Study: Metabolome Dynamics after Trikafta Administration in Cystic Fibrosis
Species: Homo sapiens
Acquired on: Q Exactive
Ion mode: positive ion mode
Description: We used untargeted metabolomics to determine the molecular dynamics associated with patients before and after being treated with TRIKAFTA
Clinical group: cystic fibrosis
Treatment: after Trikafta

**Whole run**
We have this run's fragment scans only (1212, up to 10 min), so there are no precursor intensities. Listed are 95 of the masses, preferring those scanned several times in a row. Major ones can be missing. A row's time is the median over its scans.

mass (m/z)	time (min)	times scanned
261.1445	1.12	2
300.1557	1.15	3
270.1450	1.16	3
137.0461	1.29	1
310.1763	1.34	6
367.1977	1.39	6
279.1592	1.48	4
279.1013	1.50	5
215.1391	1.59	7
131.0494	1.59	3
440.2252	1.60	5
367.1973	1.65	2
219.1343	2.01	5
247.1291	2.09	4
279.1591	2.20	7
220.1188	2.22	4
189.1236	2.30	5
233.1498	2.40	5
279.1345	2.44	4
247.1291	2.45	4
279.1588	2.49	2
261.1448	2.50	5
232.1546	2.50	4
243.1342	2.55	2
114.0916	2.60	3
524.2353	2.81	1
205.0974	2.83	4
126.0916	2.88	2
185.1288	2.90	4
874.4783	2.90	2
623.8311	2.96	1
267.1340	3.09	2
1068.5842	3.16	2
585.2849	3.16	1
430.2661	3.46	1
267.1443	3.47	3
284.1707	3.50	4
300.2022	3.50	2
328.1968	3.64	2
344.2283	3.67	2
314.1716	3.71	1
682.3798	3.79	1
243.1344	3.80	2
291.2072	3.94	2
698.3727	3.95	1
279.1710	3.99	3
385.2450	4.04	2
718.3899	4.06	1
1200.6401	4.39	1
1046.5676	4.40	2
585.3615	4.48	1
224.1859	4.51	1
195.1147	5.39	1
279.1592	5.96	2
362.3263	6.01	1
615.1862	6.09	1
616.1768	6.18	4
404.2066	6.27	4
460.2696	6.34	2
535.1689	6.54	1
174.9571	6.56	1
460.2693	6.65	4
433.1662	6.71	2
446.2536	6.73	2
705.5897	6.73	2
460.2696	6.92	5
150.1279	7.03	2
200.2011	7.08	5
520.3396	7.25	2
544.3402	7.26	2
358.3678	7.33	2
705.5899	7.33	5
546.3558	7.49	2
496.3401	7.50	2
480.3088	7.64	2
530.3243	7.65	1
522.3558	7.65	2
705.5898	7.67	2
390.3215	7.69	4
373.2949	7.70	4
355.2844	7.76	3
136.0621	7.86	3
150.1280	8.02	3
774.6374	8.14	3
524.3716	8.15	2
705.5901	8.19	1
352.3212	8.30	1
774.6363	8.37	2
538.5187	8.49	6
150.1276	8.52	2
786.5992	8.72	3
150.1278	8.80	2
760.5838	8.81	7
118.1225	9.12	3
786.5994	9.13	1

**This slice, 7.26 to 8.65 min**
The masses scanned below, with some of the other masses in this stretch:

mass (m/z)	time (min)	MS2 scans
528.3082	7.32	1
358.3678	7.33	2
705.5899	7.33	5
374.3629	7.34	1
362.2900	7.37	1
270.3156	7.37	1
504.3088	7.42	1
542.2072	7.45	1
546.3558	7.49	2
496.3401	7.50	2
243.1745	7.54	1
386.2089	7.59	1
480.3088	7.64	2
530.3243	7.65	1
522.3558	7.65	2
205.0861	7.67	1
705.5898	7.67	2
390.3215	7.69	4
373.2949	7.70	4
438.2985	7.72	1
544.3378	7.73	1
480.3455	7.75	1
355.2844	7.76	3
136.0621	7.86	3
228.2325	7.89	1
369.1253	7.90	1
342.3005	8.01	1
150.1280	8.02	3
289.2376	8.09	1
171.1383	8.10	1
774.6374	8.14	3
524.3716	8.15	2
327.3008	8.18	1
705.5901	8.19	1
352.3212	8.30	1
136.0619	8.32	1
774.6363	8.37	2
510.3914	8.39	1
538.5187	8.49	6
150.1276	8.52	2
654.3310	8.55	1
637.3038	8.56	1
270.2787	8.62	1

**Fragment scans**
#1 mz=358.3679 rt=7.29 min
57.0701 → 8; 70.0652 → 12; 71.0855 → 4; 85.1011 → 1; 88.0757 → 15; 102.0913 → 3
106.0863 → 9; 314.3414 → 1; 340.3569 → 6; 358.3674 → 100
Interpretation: Composition C22H48NO2+; not identified further. Estimated probability 1.00.
Peak assignments:
m/z 358.3674 C22H48NO2+ (precursor)
m/z 340.3569 C22H46NO+ (loss of H2O)
m/z 314.3414 C20H44NO+ (loss of C2H4O)
m/z 85.1011 C6H13+
m/z 71.0855 C5H11+
m/z 57.0701 C4H9+

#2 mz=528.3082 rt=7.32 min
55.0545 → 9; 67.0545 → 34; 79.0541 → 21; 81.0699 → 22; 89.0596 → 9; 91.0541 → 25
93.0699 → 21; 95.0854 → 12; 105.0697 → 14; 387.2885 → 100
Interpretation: Level 3: LPE 22:5 | C27H46NO7P | [M+H]+.
Peak assignments:
m/z 387.2885 C25H39O3+ (loss of C2H8NO4P)
m/z 105.0697 C8H9+
m/z 95.0854 C7H11+
m/z 93.0699 C7H9+
m/z 91.0541 C7H7+
m/z 81.0699 C6H9+
m/z 79.0541 C6H7+
m/z 67.0545 C5H7+
m/z 55.0545 C4H7+

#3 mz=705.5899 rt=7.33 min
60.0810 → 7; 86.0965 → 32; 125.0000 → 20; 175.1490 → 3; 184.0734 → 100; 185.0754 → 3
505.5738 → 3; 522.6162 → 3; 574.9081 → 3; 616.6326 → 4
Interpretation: sphingomyelin; SM 34:0;O2; C39H81N2O6P; [M+H]+.
Peak assignments:
m/z 184.0734 C5H15NO4P+
m/z 125.0000 C2H6O4P+
m/z 86.0965 C5H12N+
m/z 60.0810 C3H10N+

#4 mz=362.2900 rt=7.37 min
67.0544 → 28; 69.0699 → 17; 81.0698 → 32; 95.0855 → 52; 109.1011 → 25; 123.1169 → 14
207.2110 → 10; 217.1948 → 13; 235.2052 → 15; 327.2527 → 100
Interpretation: C19H40NO5+; most likely C19H36O5 as [M+NH4]+. No structure assigned. Estimated probability 0.98.
Peak assignments:
m/z 327.2527 C19H35O4+ (loss of H2O + NH3)
m/z 235.2052 C16H27O+
m/z 217.1948 C16H25+
m/z 123.1169 C9H15+
m/z 109.1011 C8H13+
m/z 95.0855 C7H11+
m/z 81.0698 C6H9+
m/z 69.0699 C5H9+
m/z 67.0544 C5H7+

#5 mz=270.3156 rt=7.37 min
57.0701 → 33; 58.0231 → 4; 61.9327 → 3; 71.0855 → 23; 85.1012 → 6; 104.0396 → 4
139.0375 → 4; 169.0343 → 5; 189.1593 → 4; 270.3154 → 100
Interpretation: Composition C18H40N+; not identified further. Estimated probability 0.98. Class: Organonitrogen compounds. A better scan would help confirm this.
Peak assignments:
m/z 270.3154 C18H40N+ (precursor)
m/z 85.1012 C6H13+ (loss of C12H27N)
m/z 71.0855 C5H11+ (loss of C13H29N)
m/z 57.0701 C4H9+

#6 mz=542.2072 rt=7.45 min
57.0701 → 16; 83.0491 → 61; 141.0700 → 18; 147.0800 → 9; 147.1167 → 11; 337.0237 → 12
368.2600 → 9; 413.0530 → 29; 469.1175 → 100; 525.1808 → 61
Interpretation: C25H38NO8P2+; most likely C25H34O8P2 as [M+NH4]+. No structure assigned. Estimated probability 0.73.
Peak assignments:
m/z 525.1808 C25H35O8P2+ (loss of NH3)
m/z 469.1175 C21H27O8P2+ (loss of C4H11N)
m/z 337.0237 C11H15O8P2+
m/z 147.1167 C11H15+
m/z 147.0800 C10H11O+
m/z 141.0700 C11H9+
m/z 83.0491 C5H7O+
m/z 57.0701 C4H9+

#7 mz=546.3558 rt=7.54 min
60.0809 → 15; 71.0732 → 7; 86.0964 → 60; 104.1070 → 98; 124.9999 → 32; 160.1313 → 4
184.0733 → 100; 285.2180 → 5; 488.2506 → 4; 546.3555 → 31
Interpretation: Level 3: LPC 20:3 | C28H52NO7P | [M+H]+. The chain is known only by its carbons and double bonds.
Peak assignments:
m/z 546.3555 C28H53NO7P+ (precursor)
m/z 184.0733 C5H15NO4P+
m/z 124.9999 C2H6O4P+
m/z 104.1070 C5H14NO+
m/z 86.0964 C5H12N+
m/z 60.0809 C3H10N+

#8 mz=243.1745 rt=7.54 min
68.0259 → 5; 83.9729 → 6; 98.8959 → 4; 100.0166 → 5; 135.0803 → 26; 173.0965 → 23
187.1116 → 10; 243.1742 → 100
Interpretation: Composition C17H23O+; not identified further. Estimated probability 1.00.
Peak assignments:
m/z 243.1742 C17H23O+ (precursor)
m/z 187.1116 C13H15O+ (loss of C4H8)
m/z 173.0965 C12H13O+ (loss of C5H10)
m/z 135.0803 C9H11O+ (loss of C8H12)

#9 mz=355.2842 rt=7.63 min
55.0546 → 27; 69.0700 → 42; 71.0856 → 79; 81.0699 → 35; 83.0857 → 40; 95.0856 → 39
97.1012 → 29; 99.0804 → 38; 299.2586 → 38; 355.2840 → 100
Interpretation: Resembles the [M+H-H2O]+ spectrum of MG 16:1 (m/z 311.2581); the precursor differs by +C2H4O. Ion formula C21H39O4+. The formula is firmer than the structure.
Peak assignments:
m/z 355.2840 C21H39O4+ (precursor)
m/z 99.0804 C6H11O+
m/z 97.1012 C7H13+
m/z 95.0856 C7H11+
m/z 83.0857 C6H11+
m/z 81.0699 C6H9+
m/z 71.0856 C5H11+
m/z 69.0700 C5H9+
m/z 55.0546 C4H7+

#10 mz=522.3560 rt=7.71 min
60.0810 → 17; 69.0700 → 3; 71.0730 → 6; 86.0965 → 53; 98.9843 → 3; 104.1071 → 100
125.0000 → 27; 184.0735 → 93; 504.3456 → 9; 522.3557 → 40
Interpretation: LPC 18:1, C26H52NO7P, [M+H]+; lysophosphatidylcholine by its class-specific fragments. The chain is known only by its carbons and double bonds.
Peak assignments:
m/z 522.3557 C26H53NO7P+ (precursor)
m/z 504.3456 C26H51NO6P+ (loss of H2O)
m/z 184.0735 C5H15NO4P+
m/z 125.0000 C2H6O4P+
m/z 104.1071 C5H14NO+
m/z 86.0965 C5H12N+
m/z 60.0810 C3H10N+

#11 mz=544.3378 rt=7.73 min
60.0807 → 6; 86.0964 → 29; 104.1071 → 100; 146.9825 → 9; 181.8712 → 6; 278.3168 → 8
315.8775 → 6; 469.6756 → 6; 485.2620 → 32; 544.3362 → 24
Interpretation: Comes out with scan 10, and the two masses fit one molecule, C26H52NO7P, as [M+H]+ there and [M+Na]+ here. So this ion is probably C26H52NNaO7P+.
Peak assignments:
m/z 544.3362 C26H52NNaO7P+ (precursor)
m/z 146.9825 C2H5NaO4P+
m/z 104.1071 C5H14NO+
m/z 86.0964 C5H12N+
m/z 60.0807 C3H10N+

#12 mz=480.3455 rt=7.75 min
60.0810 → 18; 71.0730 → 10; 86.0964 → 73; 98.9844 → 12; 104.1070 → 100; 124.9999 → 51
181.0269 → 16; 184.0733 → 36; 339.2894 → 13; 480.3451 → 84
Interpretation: Composition C24H51NO6P+; not identified further. Estimated probability 1.00.
Peak assignments:
m/z 480.3451 C24H51NO6P+ (precursor)
m/z 339.2894 C21H39O3+
m/z 184.0733 C5H15NO4P+
m/z 181.0269 C5H10O5P+
m/z 124.9999 C2H6O4P+
m/z 104.1070 C5H14NO+
m/z 98.9844 H4O4P+
m/z 86.0964 C5H12N+
m/z 60.0810 C3H10N+

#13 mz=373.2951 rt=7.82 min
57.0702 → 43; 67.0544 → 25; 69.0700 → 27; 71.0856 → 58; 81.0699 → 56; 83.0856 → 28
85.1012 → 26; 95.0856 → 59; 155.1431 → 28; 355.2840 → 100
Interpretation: [M+H]+ of MG 18:1;O, C21H40O5. Estimated probability 0.91.
Peak assignments:
m/z 355.2840 C21H39O4+ (loss of H2O)
m/z 155.1431 C10H19O+
m/z 95.0856 C7H11+
m/z 85.1012 C6H13+
m/z 83.0856 C6H11+
m/z 81.0699 C6H9+
m/z 71.0856 C5H11+
m/z 69.0700 C5H9+
m/z 67.0544 C5H7+
m/z 57.0702 C4H9+

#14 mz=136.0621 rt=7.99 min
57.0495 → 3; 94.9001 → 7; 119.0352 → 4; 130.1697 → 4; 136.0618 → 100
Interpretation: Composition C5H6N5+; not identified further.

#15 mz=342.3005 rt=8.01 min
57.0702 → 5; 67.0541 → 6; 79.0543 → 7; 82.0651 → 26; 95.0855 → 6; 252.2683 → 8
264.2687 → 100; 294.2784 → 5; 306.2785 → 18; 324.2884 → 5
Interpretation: Level 3: C20H39NO3 | [M+H]+ | Cer 18:1;O2/2:0 or isomer. Belongs to ceramide.
Peak assignments:
m/z 306.2785 C20H36NO+ (loss of 2 H2O)
m/z 294.2784 C19H36NO+ (loss of CH4O2)
m/z 264.2687 C18H34N+ (loss of C2H6O3)
m/z 252.2683 C17H34N+ (loss of C3H6O3)
m/z 95.0855 C7H11+
m/z 82.0651 C5H8N+
m/z 79.0543 C6H7+
m/z 67.0541 C5H7+
m/z 57.0702 C4H9+

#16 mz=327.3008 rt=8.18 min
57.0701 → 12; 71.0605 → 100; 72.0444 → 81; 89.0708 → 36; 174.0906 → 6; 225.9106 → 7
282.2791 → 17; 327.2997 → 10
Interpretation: C19H39N2O2+; most likely C19H38N2O2 as [M+H]+. No structure assigned. Estimated probability 0.94.
Structure candidates for C19H38N2O2 [M+H]+, most likely first:
CCCCCCCCCCCCCCCC(=O)NCCNC=O (in silico) (0.07)
N-(3-amino-3-oxopropyl)hexadecanamide, CCCCCCCCCCCCCCCC(=O)NCCC(N)=O (0.04)
none of these (0.89)
Peak assignments:
m/z 327.2997 C19H39N2O2+ (precursor)
m/z 282.2791 C18H36NO+ (loss of CH3NO)
m/z 89.0708 C3H9N2O+
m/z 72.0444 C3H6NO+
m/z 71.0605 C3H7N2+
m/z 57.0701 C4H9+

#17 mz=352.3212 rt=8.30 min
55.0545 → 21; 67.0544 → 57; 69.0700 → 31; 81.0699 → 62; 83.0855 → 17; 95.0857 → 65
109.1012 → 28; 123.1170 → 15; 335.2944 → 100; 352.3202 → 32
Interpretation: Composition C22H42NO2+; not identified further. Estimated probability 0.99.
Peak assignments:
m/z 352.3202 C22H42NO2+ (precursor)
m/z 335.2944 C22H39O2+ (loss of NH3)
m/z 123.1170 C9H15+
m/z 109.1012 C8H13+
m/z 95.0857 C7H11+
m/z 83.0855 C6H11+
m/z 81.0699 C6H9+
m/z 69.0700 C5H9+
m/z 67.0544 C5H7+
m/z 55.0545 C4H7+

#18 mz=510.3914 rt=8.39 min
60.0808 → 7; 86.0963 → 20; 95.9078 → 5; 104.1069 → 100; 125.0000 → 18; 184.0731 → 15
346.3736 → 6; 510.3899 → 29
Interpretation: Lipid LPC O-18:0 (C26H56NO6P, [M+H]+), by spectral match. Compound class: ether lysophosphatidylcholine.
Peak assignments:
m/z 510.3899 C26H57NO6P+ (precursor)
m/z 184.0731 C5H15NO4P+
m/z 125.0000 C2H6O4P+
m/z 104.1069 C5H14NO+
m/z 86.0963 C5H12N+
m/z 60.0808 C3H10N+

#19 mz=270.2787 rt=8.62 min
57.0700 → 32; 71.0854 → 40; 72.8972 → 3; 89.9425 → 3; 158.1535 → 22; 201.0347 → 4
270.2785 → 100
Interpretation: C17H36NO+; most likely C17H35NO as [M+H]+. No structure assigned. Estimated probability 0.97.
Structure candidates for C17H35NO [M+H]+, most likely first:
N,N-bis(2-ethylhexyl)formamide, CCCCC(CC)CN(C=O)CC(CC)CCCC (0.28)
N,N-dioctylformamide, CCCCCCCCN(C=O)CCCCCCCC (0.06)
N-octylnonanamide, CCCCCCCCNC(=O)CCCCCCCC (0.04)
none of these (0.62)
Peak assignments:
m/z 270.2785 C17H36NO+ (precursor)
m/z 158.1535 C9H20NO+ (loss of C8H16)
m/z 71.0854 C5H11+ (loss of C12H25NO)
m/z 57.0700 C4H9+

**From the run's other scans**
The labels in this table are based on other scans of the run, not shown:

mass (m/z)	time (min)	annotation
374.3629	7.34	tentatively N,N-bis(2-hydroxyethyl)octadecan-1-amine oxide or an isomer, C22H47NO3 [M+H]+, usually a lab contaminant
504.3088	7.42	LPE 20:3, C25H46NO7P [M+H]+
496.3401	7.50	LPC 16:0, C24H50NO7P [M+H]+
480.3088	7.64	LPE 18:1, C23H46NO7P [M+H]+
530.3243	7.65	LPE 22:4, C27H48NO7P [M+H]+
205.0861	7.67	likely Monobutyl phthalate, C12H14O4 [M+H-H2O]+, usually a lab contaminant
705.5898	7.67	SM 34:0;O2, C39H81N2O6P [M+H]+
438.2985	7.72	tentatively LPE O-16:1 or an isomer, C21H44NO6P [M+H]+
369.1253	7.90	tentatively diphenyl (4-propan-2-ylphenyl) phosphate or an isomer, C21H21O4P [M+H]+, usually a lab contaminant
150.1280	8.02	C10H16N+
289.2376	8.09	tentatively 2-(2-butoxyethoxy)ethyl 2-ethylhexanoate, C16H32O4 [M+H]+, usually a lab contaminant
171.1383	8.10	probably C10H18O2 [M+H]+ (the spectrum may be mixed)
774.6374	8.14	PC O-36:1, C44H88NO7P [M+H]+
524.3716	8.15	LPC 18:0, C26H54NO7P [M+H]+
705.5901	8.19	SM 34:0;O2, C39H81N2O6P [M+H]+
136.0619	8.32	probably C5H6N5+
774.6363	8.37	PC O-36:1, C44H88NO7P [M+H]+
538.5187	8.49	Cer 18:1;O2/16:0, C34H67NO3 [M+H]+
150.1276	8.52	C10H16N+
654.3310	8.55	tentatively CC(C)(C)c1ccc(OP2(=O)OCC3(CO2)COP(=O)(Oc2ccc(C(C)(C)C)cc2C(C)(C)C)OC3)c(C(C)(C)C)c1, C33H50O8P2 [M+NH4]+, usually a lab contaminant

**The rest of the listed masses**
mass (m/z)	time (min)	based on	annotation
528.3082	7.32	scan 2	LPE 22:5, C27H46NO7P [M+H]+
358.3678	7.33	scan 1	C22H48NO2+
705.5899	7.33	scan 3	SM 34:0;O2, C39H81N2O6P [M+H]+
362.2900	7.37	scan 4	probably C19H36O5 [M+NH4]+
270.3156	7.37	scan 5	probably C18H40N+
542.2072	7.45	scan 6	probably C25H34O8P2 [M+NH4]+
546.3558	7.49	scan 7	LPC 20:3, C28H52NO7P [M+H]+
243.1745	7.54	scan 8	C17H23O+
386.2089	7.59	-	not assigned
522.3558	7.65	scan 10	LPC 18:1, C26H52NO7P [M+H]+
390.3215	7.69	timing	probably [M+NH4]+ of the molecule that gives 373.2949 (MG 18:1;O)
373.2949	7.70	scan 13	MG 18:1;O, C21H40O5 [M+H]+
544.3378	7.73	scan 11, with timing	probably [M+Na]+ of the molecule that gives 522.3558 (LPC 18:1)
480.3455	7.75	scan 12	C24H51NO6P+
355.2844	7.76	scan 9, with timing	probably [M+H-H2O]+ of the molecule that gives 373.2949 (MG 18:1;O)
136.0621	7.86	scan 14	probably C5H6N5+
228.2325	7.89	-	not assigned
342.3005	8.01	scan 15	tentatively Cer 18:1;O2/2:0 or an isomer, C20H39NO3 [M+H]+
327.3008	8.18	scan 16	probably C19H38N2O2 [M+H]+
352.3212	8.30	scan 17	C22H42NO2+
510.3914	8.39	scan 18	putatively LPC O-18:0, C26H56NO6P [M+H]+
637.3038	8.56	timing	probably [M+H]+ of the molecule that gives 654.3310 (C33H50O8P2), usually a lab contaminant
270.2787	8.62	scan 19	probably C17H35NO [M+H]+

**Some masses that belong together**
- At 7.65 min, 2 masses probably come from one molecule, LPC 18:1 (C26H52NO7P): 522.3558 [M+H]+ and 544.3378 [M+Na]+.
- At 7.70 min, 3 masses probably come from one molecule, MG 18:1;O (C21H40O5): 373.2949 [M+H]+, 390.3215 [M+NH4]+ and 355.2844 [M+H-H2O]+.
- At 8.55 min, 2 masses probably come from one molecule, tentatively CC(C)(C)c1ccc(OP2(=O)OCC3(CO2)COP(=O)(Oc2ccc(C(C)(C)C)cc2C(C)(C)C)OC3)c(C(C)(C)C)c1 (C33H50O8P2), usually a lab contaminant: 654.3310 [M+NH4]+ and 637.3038 [M+H]+.